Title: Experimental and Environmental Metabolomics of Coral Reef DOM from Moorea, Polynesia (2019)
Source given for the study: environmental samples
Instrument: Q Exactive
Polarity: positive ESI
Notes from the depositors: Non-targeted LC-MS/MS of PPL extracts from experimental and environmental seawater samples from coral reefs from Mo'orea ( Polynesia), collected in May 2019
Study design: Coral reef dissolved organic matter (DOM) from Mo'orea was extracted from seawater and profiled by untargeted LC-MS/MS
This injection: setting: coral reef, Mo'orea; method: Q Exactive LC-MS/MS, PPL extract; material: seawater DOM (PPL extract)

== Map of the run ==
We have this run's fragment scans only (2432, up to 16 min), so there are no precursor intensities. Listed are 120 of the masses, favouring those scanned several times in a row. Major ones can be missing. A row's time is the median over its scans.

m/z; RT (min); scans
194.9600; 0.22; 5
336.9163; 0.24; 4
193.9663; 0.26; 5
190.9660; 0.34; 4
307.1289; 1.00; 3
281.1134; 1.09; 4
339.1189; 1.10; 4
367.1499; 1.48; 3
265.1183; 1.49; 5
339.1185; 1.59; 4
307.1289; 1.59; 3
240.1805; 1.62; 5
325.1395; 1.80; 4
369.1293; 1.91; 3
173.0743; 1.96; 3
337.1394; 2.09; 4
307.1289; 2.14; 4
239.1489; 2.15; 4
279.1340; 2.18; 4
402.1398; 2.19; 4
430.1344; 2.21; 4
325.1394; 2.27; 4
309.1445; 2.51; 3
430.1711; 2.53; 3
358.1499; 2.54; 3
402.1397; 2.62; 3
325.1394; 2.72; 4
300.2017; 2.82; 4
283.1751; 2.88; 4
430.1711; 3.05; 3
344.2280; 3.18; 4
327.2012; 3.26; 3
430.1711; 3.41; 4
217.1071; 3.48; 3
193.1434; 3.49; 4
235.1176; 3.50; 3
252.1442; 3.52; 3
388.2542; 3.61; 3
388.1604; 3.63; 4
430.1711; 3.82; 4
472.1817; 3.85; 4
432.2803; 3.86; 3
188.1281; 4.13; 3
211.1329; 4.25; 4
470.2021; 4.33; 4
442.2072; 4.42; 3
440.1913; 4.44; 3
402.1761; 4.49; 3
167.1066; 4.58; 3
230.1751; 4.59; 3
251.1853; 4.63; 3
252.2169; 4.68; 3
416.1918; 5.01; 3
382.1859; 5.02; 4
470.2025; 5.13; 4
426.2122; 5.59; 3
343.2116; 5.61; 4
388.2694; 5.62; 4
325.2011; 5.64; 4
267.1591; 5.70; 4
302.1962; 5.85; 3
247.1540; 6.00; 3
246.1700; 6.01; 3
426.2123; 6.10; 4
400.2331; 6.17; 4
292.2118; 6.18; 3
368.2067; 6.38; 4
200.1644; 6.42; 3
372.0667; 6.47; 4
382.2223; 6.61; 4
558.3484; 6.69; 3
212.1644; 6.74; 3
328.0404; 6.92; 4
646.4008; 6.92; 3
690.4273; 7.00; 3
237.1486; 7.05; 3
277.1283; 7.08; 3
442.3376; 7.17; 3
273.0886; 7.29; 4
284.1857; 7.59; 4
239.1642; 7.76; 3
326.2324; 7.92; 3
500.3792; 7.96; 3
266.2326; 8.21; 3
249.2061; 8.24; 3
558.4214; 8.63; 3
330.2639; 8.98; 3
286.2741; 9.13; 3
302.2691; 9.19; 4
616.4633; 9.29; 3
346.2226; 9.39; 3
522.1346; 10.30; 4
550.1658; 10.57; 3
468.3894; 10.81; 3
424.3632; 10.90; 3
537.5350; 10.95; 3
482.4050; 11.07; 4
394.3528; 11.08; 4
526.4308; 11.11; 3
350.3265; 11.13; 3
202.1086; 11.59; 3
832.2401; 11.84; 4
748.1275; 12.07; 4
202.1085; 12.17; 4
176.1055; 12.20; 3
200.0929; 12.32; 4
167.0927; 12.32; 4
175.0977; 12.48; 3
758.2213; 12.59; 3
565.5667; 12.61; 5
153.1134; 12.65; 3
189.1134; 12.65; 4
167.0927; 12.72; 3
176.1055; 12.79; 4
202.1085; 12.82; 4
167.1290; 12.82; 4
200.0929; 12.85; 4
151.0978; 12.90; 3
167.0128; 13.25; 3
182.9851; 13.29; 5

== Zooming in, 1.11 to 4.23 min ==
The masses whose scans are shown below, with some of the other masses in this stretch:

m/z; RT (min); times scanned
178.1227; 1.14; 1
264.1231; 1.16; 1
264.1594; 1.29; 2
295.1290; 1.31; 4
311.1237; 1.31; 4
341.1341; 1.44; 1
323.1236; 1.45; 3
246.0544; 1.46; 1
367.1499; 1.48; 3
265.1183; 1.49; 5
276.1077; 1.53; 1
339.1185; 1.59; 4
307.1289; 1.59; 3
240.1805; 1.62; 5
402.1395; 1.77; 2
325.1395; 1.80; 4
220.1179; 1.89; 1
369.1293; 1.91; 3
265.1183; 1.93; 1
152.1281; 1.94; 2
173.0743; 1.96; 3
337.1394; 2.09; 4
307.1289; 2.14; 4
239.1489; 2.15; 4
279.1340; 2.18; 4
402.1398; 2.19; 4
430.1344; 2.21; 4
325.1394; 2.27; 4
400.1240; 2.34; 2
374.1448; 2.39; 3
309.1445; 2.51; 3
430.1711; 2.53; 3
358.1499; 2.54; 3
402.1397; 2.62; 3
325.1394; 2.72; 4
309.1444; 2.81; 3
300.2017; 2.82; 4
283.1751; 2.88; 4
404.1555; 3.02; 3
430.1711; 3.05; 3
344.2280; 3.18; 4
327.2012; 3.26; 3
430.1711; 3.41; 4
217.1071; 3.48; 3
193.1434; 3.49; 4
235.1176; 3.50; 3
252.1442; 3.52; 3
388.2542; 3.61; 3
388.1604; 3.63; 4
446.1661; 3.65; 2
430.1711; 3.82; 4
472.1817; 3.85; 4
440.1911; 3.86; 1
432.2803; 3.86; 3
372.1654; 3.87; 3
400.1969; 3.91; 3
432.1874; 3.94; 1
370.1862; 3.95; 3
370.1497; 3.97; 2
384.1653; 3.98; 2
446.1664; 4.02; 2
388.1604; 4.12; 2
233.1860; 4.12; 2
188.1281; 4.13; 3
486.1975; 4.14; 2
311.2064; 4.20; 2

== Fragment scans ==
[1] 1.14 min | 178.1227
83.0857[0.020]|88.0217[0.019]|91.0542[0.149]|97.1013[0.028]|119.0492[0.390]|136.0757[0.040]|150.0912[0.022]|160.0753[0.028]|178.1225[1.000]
Ion formula C11H16NO+; adduct and structure open.
Peak assignments:
178.1225: C11H16NO+ precursor
150.0912: C9H12NO+ (C2H4 lost)
136.0757: C8H10NO+ (C3H6 lost)
119.0492: C8H7O+ (C3H9N lost)
97.1013: C7H13+ (C4H3NO lost)
91.0542: C7H7+ (C4H9NO lost)
83.0857: C6H11+ (C5H5NO lost)

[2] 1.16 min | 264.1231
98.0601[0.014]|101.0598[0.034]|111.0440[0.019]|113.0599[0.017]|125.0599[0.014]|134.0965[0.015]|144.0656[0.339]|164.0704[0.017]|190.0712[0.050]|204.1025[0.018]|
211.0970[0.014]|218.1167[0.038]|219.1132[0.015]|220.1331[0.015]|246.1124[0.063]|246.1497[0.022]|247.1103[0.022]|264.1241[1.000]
Ion formula C14H18NO4+; adduct and structure open.
Peak assignments:
264.1241: C14H18NO4+ precursor
246.1124: C14H16NO3+ (H2O lost)
220.1331: C13H18NO2+ (CO2 lost)
218.1167: C13H16NO2+ (CH2O2 lost)
211.0970: C11H15O4+ (C3H3N lost)
204.1025: C12H14NO2+ (C2H4O2 lost)
164.0704: C9H10NO2+
144.0656: C6H10NO3+
134.0965: C9H12N+
125.0599: C7H9O2+
113.0599: C6H9O2+
111.0440: C6H7O2+
101.0598: C5H9O2+
98.0601: C5H8NO+

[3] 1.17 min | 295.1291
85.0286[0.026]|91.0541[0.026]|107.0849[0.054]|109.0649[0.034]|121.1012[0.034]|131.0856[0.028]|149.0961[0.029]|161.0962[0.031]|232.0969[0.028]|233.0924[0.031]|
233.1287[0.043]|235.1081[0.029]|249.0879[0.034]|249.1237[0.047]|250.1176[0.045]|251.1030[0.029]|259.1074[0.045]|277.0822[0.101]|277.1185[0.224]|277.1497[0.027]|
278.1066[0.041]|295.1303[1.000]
Ion formula C14H19N2O5+; adduct and structure open.
Peak assignments:
295.1303: C14H19N2O5+ precursor
277.1185: C14H17N2O4+ (H2O lost)
259.1074: C14H15N2O3+ (2 H2O lost)
251.1030: C12H15N2O4+ (C2H4O lost)
249.1237: C13H17N2O3+ (CH2O2 lost)
249.0879: C12H13N2O4+ (C2H6O lost)
235.1081: C12H15N2O3+ (C2H4O2 lost)
233.1287: C13H17N2O2+ (CH2O3 lost)
233.0924: C12H13N2O3+ (C2H6O2 lost)
232.0969: C13H14NO3+ (CH5NO2 lost)
161.0962: C11H13O+
149.0961: C10H13O+
131.0856: C10H11+
121.1012: C9H13+
109.0649: C7H9O+
107.0849: C8H11+
91.0541: C7H7+
85.0286: C4H5O2+

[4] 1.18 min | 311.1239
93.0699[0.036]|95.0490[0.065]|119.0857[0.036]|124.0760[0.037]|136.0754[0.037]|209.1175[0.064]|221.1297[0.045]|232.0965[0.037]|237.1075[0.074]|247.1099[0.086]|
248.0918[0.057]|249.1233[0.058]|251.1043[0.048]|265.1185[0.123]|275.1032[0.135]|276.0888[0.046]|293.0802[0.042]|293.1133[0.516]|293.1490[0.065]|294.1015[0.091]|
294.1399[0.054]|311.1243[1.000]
C14H19N2O6+; most likely C14H18N2O6 as [M+H]+. No structure assigned.
Peak assignments:
311.1243: C14H19N2O6+ precursor
293.1133: C14H17N2O5+ (H2O lost)
275.1032: C14H15N2O4+ (2 H2O lost)
265.1185: C13H17N2O4+ (CH2O2 lost)
249.1233: C13H17N2O3+ (CH2O3 lost)
248.0918: C13H14NO4+ (CH5NO2 lost)
232.0965: C13H14NO3+ (CH5NO3 lost)
209.1175: C12H17O3+
136.0754: C8H10NO+
124.0760: C7H10NO+
119.0857: C9H11+
95.0490: C6H7O+
93.0699: C7H9+

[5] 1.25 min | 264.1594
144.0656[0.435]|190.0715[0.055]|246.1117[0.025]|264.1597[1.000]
Tentative composition C15H22NO3+.
Peak assignments:
264.1597: C15H22NO3+ precursor
144.0656: C6H10NO3+

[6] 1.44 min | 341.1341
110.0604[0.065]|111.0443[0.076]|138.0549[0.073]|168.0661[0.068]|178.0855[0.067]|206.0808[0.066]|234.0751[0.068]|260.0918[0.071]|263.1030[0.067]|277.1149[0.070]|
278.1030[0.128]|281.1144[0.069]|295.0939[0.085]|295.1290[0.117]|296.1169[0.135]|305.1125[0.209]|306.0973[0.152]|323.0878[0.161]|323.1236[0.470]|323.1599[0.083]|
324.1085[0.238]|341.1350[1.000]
Ion formula C15H21N2O7+; adduct and structure open.
Peak assignments:
341.1350: C15H21N2O7+ precursor
324.1085: C15H18NO7+ (NH3 lost)
323.1236: C15H19N2O6+ (H2O lost)
306.0973: C15H16NO6+ (H2O + NH3 lost)
305.1125: C15H17N2O5+ (2 H2O lost)
295.1290: C14H19N2O5+ (CH2O2 lost)
278.1030: C14H16NO5+ (CH5NO2 lost)
263.1030: C13H15N2O4+ (C2H6O3 lost)
260.0918: C14H14NO4+
206.0808: C11H12NO3+
178.0855: C10H12NO2+
168.0661: C8H10NO3+
138.0549: C7H8NO2+
111.0443: C6H7O2+
110.0604: C6H8NO+

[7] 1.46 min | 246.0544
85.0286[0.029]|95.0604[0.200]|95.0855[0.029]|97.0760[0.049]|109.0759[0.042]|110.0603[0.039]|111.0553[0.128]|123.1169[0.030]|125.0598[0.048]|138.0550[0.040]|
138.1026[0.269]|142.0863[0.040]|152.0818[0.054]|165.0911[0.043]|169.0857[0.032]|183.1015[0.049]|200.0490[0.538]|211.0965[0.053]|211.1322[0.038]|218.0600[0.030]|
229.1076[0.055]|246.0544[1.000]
Tentative composition C8H12N3O4S+.
Peak assignments:
246.0544: C8H12N3O4S+ precursor
218.0600: C7H12N3O3S+ (CO lost)
200.0490: C7H10N3O2S+ (CH2O2 lost)
152.0818: C7H10N3O+ (CH2O3S lost)
142.0863: C7H12NO2+
138.1026: C7H12N3+
138.0550: C7H8NO2+
125.0598: C7H9O2+
111.0553: C5H7N2O+
110.0603: C6H8NO+
109.0759: C6H9N2+
97.0760: C5H9N2+
95.0855: C7H11+
95.0604: C5H7N2+
85.0286: C4H5O2+

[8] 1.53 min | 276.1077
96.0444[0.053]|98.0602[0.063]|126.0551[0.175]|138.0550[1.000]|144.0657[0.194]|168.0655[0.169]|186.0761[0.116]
Ion formula C11H18NO7+; adduct and structure open. Class: Organooxygen compounds.
Peak assignments:
186.0761: C8H12NO4+ (C3H6O3 lost)
168.0655: C8H10NO3+
144.0657: C6H10NO3+
138.0550: C7H8NO2+
126.0551: C6H8NO2+
98.0602: C5H8NO+
96.0444: C5H6NO+

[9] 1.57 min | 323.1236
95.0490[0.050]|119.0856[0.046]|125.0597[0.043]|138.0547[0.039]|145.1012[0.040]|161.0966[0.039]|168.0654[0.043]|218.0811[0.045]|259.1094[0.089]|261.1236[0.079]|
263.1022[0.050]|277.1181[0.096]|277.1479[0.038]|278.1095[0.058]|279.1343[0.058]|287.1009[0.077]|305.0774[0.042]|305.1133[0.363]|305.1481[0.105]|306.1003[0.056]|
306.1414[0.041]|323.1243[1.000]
C15H19N2O6+; most likely C15H18N2O6 as [M+H]+. No structure assigned.
Peak assignments:
323.1243: C15H19N2O6+ precursor
305.1133: C15H17N2O5+ (H2O lost)
279.1343: C14H19N2O4+ (CO2 lost)
277.1181: C14H17N2O4+ (CH2O2 lost)
263.1022: C13H15N2O4+ (C2H4O2 lost)
261.1236: C14H17N2O3+ (CH2O3 lost)
218.0811: C12H12NO3+
168.0654: C8H10NO3+
161.0966: C11H13O+
145.1012: C11H13+
138.0547: C7H8NO2+
125.0597: C7H9O2+
119.0856: C9H11+
95.0490: C6H7O+

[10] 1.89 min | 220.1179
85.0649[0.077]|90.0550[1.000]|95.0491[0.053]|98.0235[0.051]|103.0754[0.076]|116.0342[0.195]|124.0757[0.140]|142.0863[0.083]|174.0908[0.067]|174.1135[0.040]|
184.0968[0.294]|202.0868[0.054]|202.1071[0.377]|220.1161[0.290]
[M+H]+ of pantothenic acid (C9H17NO5); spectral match. CC(C)(CO)C(O)C(=O)NCCC(=O)O. Belongs to Organooxygen compounds.
Peak assignments:
220.1161: C9H18NO5+ precursor
202.1071: C9H16NO4+ (H2O lost)
184.0968: C9H14NO3+ (2 H2O lost)
174.1135: C8H16NO3+ (CH2O2 lost)
142.0863: C7H12NO2+ (C2H6O3 lost)
124.0757: C7H10NO+
116.0342: C4H6NO3+ from *C(=O)NCCC(=O)O
103.0754: C5H11O2+ from *C(O)C(C)(C)CO
98.0235: C4H4NO2+
95.0491: C6H7O+
90.0550: C3H8NO2+
85.0649: C5H9O+

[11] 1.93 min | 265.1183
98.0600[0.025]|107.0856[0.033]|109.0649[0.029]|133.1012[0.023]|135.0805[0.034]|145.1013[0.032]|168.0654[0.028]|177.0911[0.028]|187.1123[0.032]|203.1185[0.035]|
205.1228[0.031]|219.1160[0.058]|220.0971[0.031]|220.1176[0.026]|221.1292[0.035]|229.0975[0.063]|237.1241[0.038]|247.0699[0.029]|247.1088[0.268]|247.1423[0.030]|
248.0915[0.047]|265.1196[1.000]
Ion formula C13H17N2O4+; adduct and structure open.
Peak assignments:
265.1196: C13H17N2O4+ precursor
248.0915: C13H14NO4+ (NH3 lost)
247.1088: C13H15N2O3+ (H2O lost)
237.1241: C12H17N2O3+ (CO lost)
229.0975: C13H13N2O2+ (2 H2O lost)
221.1292: C12H17N2O2+ (CO2 lost)
220.0971: C12H14NO3+ (CH3NO lost)
203.1185: C12H15N2O+ (CH2O3 lost)
177.0911: C11H13O2+ (C2H4N2O2 lost)
168.0654: C8H10NO3+ (C5H7NO lost)
145.1013: C11H13+
135.0805: C9H11O+
133.1012: C10H13+
109.0649: C7H9O+
107.0856: C8H11+
98.0600: C5H8NO+

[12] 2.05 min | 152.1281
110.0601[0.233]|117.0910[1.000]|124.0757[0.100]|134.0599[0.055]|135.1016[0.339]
C6H18NO3+; most likely C6H14O3 as [M+NH4]+. No structure assigned.
Peak assignments:
135.1016: C6H15O3+ (NH3 lost)
117.0910: C6H13O2+ (H2O + NH3 lost)
Chance of each structure for C6H14O3 [M+NH4]+:
Trimethylolpropane, CCC(CO)(CO)CO: 0.25
1,1'-oxydi-2-propanol, CC(O)COCC(C)O: 0.13
3-(3-hydroxypropoxy)propan-1-ol, OCCCOCCCO: 0.03
not listed: 0.59

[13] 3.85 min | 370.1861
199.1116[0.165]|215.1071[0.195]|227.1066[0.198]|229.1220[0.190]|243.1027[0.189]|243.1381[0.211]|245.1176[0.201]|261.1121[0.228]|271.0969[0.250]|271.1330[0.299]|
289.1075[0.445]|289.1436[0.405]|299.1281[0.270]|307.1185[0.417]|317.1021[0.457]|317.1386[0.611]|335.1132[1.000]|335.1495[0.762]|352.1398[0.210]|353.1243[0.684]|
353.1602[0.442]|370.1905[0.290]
C18H28NO7+; most likely C18H24O7 as [M+NH4]+. No structure assigned.
Peak assignments:
370.1905: C18H28NO7+ precursor
353.1602: C18H25O7+ (NH3 lost)
335.1495: C18H23O6+ (H2O + NH3 lost)
317.1386: C18H21O5+ (2 H2O + NH3 lost)
307.1185: C16H19O6+
299.1281: C18H19O4+
289.1436: C17H21O4+
289.1075: C16H17O5+
271.1330: C17H19O3+
271.0969: C16H15O4+
261.1121: C15H17O4+
245.1176: C15H17O3+
243.1381: C16H19O2+
229.1220: C15H17O2+
227.1066: C15H15O2+
199.1116: C14H15O+

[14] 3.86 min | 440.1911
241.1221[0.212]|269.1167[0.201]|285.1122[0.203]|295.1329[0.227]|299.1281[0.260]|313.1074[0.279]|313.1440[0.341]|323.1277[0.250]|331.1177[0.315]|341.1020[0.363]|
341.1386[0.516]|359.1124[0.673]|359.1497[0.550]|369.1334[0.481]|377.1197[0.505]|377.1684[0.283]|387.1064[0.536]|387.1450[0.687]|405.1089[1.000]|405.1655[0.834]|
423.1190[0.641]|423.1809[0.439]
Tentative composition C21H30NO9+. This scan alone may not settle the call.
Peak assignments:
387.1450: C21H23O7+ (2 H2O + NH3 lost)
377.1684: C16H27NO9+•
369.1334: C21H21O6+
359.1497: C20H23O6+
359.1124: C19H19O7+
341.1386: C20H21O5+
341.1020: C19H17O6+
331.1177: C18H19O6+
323.1277: C20H19O4+
313.1440: C19H21O4+
313.1074: C18H17O5+
299.1281: C18H19O4+
295.1329: C19H19O3+
241.1221: C16H17O2+

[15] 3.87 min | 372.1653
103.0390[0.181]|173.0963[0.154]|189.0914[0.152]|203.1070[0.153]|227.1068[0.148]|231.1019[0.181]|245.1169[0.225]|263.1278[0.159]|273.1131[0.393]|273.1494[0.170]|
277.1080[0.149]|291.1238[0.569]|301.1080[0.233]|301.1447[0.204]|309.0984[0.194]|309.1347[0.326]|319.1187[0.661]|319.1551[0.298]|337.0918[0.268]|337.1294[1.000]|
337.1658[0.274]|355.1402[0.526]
C17H26NO8+; most likely C17H22O8 as [M+NH4]+. No structure assigned.
Peak assignments:
319.1187: C17H19O6+ (2 H2O + NH3 lost)
301.1080: C17H17O5+
291.1238: C16H19O5+
277.1080: C15H17O5+
273.1131: C16H17O4+
263.1278: C15H19O4+
245.1169: C15H17O3+
231.1019: C14H15O3+
227.1068: C15H15O2+
203.1070: C13H15O2+
189.0914: C12H13O2+
173.0963: C12H13O+
103.0390: C4H7O3+

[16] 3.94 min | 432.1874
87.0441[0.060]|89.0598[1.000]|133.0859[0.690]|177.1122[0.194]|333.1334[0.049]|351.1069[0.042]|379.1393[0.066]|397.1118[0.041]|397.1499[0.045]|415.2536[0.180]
Tentative composition C19H30NO10+.
Peak assignments:
397.1499: C19H25O9+ (H2O + NH3 lost)
379.1393: C19H23O8+ (2 H2O + NH3 lost)
351.1069: C17H19O8+
333.1334: C18H21O6+
177.1122: C8H17O4+
133.0859: C6H13O3+
89.0598: C4H9O2+
87.0441: C4H7O2+

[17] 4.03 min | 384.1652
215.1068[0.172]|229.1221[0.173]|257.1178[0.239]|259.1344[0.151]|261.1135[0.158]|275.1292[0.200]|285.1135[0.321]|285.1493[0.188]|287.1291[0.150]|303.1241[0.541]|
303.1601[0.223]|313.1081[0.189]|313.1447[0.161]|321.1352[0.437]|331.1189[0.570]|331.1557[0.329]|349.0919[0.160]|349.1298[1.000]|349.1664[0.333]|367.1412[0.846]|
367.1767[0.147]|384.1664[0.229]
C18H26NO8+; most likely C18H22O8 as [M+NH4]+. No structure assigned.

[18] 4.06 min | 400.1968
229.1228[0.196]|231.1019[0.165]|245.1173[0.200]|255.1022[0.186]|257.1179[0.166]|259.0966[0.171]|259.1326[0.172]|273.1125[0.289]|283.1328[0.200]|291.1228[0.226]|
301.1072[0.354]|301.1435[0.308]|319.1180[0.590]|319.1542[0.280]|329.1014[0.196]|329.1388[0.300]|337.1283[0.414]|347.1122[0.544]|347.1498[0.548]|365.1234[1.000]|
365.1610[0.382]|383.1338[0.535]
C19H30NO8+; most likely C19H26O8 as [M+NH4]+. No structure assigned.
Peak assignments:
347.1498: C19H23O6+ (2 H2O + NH3 lost)
337.1283: C17H21O7+
329.1388: C19H21O5+
319.1542: C18H23O5+
319.1180: C17H19O6+
301.1435: C18H21O4+
301.1072: C17H17O5+
291.1228: C16H19O5+
283.1328: C18H19O3+
273.1125: C16H17O4+
259.1326: C16H19O3+
257.1179: C16H17O3+
255.1022: C16H15O3+

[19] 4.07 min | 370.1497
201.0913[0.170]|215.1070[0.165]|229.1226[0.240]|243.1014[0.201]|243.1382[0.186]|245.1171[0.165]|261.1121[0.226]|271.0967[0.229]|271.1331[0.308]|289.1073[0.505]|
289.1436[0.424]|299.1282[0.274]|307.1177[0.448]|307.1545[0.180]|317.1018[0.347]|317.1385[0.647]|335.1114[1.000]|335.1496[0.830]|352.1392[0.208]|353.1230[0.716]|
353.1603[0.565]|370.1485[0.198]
Ion formula C17H24NO8+; adduct and structure open.
Peak assignments:
370.1485: C17H24NO8+ precursor
353.1230: C17H21O8+ (NH3 lost)
352.1392: C17H22NO7+ (H2O lost)
317.1018: C17H17O6+ (2 H2O + NH3 lost)
307.1177: C16H19O6+ (CH5NO2 lost)
289.1073: C16H17O5+
271.0967: C16H15O4+
261.1121: C15H17O4+
245.1171: C15H17O3+
243.1382: C16H19O2+
243.1014: C15H15O3+
229.1226: C15H17O2+
215.1070: C14H15O2+
201.0913: C13H13O2+

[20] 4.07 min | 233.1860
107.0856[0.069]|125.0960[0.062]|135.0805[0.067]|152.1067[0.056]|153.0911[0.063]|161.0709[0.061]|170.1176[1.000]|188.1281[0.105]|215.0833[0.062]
C11H25N2O3+; most likely C11H21NO3 as [M+NH4]+. No structure assigned.
Peak assignments:
188.1281: C9H18NO3+ (C2H7N lost)
170.1176: C9H16NO2+
152.1067: C9H14NO+
125.0960: C8H13O+
107.0856: C8H11+
Chance of each structure for C11H21NO3 [M+NH4]+:
ethyl 9-amino-9-oxononanoate, CCOC(=O)CCCCCCCC(N)=O: 0.11
not listed: 0.89

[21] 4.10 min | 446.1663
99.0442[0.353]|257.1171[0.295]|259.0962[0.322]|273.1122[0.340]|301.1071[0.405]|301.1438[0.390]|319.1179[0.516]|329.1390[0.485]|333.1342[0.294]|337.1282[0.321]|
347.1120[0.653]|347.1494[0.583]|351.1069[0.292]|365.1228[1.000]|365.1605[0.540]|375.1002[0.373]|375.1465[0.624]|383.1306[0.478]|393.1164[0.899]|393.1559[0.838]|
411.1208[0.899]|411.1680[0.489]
C19H28NO11+; most likely C19H24O11 as [M+NH4]+. No structure assigned.
Peak assignments:
365.1228: C18H21O8+
351.1069: C17H19O8+
347.1120: C18H19O7+
337.1282: C17H21O7+
333.1342: C18H21O6+
319.1179: C17H19O6+
301.1438: C18H21O4+
301.1071: C17H17O5+
273.1122: C16H17O4+
257.1171: C16H17O3+
99.0442: C5H7O2+

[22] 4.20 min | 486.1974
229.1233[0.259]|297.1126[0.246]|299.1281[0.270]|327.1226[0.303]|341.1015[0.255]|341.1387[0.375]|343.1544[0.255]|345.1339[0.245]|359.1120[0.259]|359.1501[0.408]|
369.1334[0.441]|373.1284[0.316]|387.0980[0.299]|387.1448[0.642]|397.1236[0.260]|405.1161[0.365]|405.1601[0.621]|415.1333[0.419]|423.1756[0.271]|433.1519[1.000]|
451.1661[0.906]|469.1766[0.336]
C22H32NO11+; most likely C22H28O11 as [M+NH4]+. No structure assigned.
Peak assignments:
387.1448: C21H23O7+
373.1284: C20H21O7+
369.1334: C21H21O6+
359.1501: C20H23O6+
359.1120: C19H19O7+
345.1339: C19H21O6+
343.1544: C20H23O5+
341.1387: C20H21O5+
341.1015: C19H17O6+
327.1226: C19H19O5+
229.1233: C15H17O2+

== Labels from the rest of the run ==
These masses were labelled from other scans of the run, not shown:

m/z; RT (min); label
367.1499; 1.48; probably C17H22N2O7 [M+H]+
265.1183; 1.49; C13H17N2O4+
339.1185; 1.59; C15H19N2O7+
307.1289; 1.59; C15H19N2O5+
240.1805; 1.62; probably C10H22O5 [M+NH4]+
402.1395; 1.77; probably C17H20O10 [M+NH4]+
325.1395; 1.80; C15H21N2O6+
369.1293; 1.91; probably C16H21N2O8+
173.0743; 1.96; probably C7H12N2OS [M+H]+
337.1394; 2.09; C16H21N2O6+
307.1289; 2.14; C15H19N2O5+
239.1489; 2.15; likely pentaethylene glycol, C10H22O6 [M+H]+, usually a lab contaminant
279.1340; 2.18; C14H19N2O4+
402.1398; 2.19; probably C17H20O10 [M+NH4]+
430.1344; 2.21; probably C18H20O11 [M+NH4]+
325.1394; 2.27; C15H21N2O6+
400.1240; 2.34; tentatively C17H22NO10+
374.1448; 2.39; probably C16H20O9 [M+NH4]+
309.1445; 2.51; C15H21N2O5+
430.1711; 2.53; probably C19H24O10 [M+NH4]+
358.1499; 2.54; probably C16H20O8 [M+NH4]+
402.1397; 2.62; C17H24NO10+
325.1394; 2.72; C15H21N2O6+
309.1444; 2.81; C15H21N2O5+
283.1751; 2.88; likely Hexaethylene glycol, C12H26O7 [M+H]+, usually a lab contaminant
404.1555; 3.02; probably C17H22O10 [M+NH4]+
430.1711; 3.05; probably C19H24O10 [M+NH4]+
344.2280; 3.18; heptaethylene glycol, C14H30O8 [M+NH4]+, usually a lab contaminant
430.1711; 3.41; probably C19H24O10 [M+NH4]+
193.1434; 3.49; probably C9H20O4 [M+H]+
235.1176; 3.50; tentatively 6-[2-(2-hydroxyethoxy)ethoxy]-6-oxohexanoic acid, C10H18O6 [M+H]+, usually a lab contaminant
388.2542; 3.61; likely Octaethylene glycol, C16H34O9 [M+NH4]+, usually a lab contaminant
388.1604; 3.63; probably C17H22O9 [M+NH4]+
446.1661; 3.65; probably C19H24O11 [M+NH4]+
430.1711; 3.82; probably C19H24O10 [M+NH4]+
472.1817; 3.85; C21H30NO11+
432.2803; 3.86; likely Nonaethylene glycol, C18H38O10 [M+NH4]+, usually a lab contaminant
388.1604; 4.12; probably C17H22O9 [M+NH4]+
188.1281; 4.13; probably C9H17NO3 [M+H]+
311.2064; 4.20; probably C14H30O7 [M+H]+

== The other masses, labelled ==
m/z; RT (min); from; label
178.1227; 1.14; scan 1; C11H16NO+
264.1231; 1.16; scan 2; C14H18NO4+
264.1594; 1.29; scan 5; tentatively C15H22NO3+
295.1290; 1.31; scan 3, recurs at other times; C14H19N2O5+ (perhaps background, or a peak's tail)
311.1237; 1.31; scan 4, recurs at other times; probably C14H18N2O6 [M+H]+ (perhaps background, or a peak's tail)
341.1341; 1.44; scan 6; C15H21N2O7+
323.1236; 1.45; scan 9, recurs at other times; probably C15H18N2O6 [M+H]+ (perhaps background, or a peak's tail)
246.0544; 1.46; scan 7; tentatively C8H12N3O4S+
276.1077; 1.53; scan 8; C11H18NO7+
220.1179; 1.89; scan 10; putatively pantothenic acid, C9H17NO5 [M+H]+
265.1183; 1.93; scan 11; C13H17N2O4+
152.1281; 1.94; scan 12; probably C6H14O3 [M+NH4]+
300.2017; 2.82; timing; probably [M+NH4]+ of the molecule that gives 283.1751 (likely Hexaethylene glycol), usually a lab contaminant
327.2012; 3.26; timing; probably [M+H]+ of the molecule that gives 344.2280 (heptaethylene glycol), usually a lab contaminant
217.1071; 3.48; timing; probably [M+H-H2O]+ of the molecule that gives 235.1176 (C10H18O6), usually a lab contaminant
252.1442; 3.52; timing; probably [M+NH4]+ of the molecule that gives 235.1176 (C10H18O6), usually a lab contaminant
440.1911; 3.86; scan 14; tentatively C21H30NO9+
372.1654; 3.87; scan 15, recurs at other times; probably C17H22O8 [M+NH4]+ (perhaps background, or a peak's tail)
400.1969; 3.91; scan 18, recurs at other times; probably C19H26O8 [M+NH4]+ (perhaps background, or a peak's tail)
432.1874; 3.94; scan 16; tentatively C19H30NO10+
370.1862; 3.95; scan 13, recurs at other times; probably C18H24O7 [M+NH4]+ (perhaps background, or a peak's tail)
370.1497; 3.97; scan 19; C17H24NO8+
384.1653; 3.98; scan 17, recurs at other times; probably C18H22O8 [M+NH4]+ (perhaps background, or a peak's tail)
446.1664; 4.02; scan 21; probably C19H24O11 [M+NH4]+
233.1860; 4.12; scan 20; probably C11H21NO3 [M+NH4]+
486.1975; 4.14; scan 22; probably C22H28O11 [M+NH4]+

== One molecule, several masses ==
- At 2.88 min, 2 masses probably come from one molecule, likely Hexaethylene glycol (C12H26O7), usually a lab contaminant: 283.1751 [M+H]+ and 300.2017 [M+NH4]+.
- At 3.18 min, 2 masses probably come from one molecule, heptaethylene glycol (C14H30O8), usually a lab contaminant: 344.2280 [M+NH4]+ and 327.2012 [M+H]+.
- At 3.50 min, 3 masses probably come from one molecule, tentatively 6-[2-(2-hydroxyethoxy)ethoxy]-6-oxohexanoic acid (C10H18O6), usually a lab contaminant: 235.1176 [M+H]+, 252.1442 [M+NH4]+ and 217.1071 [M+H-H2O]+.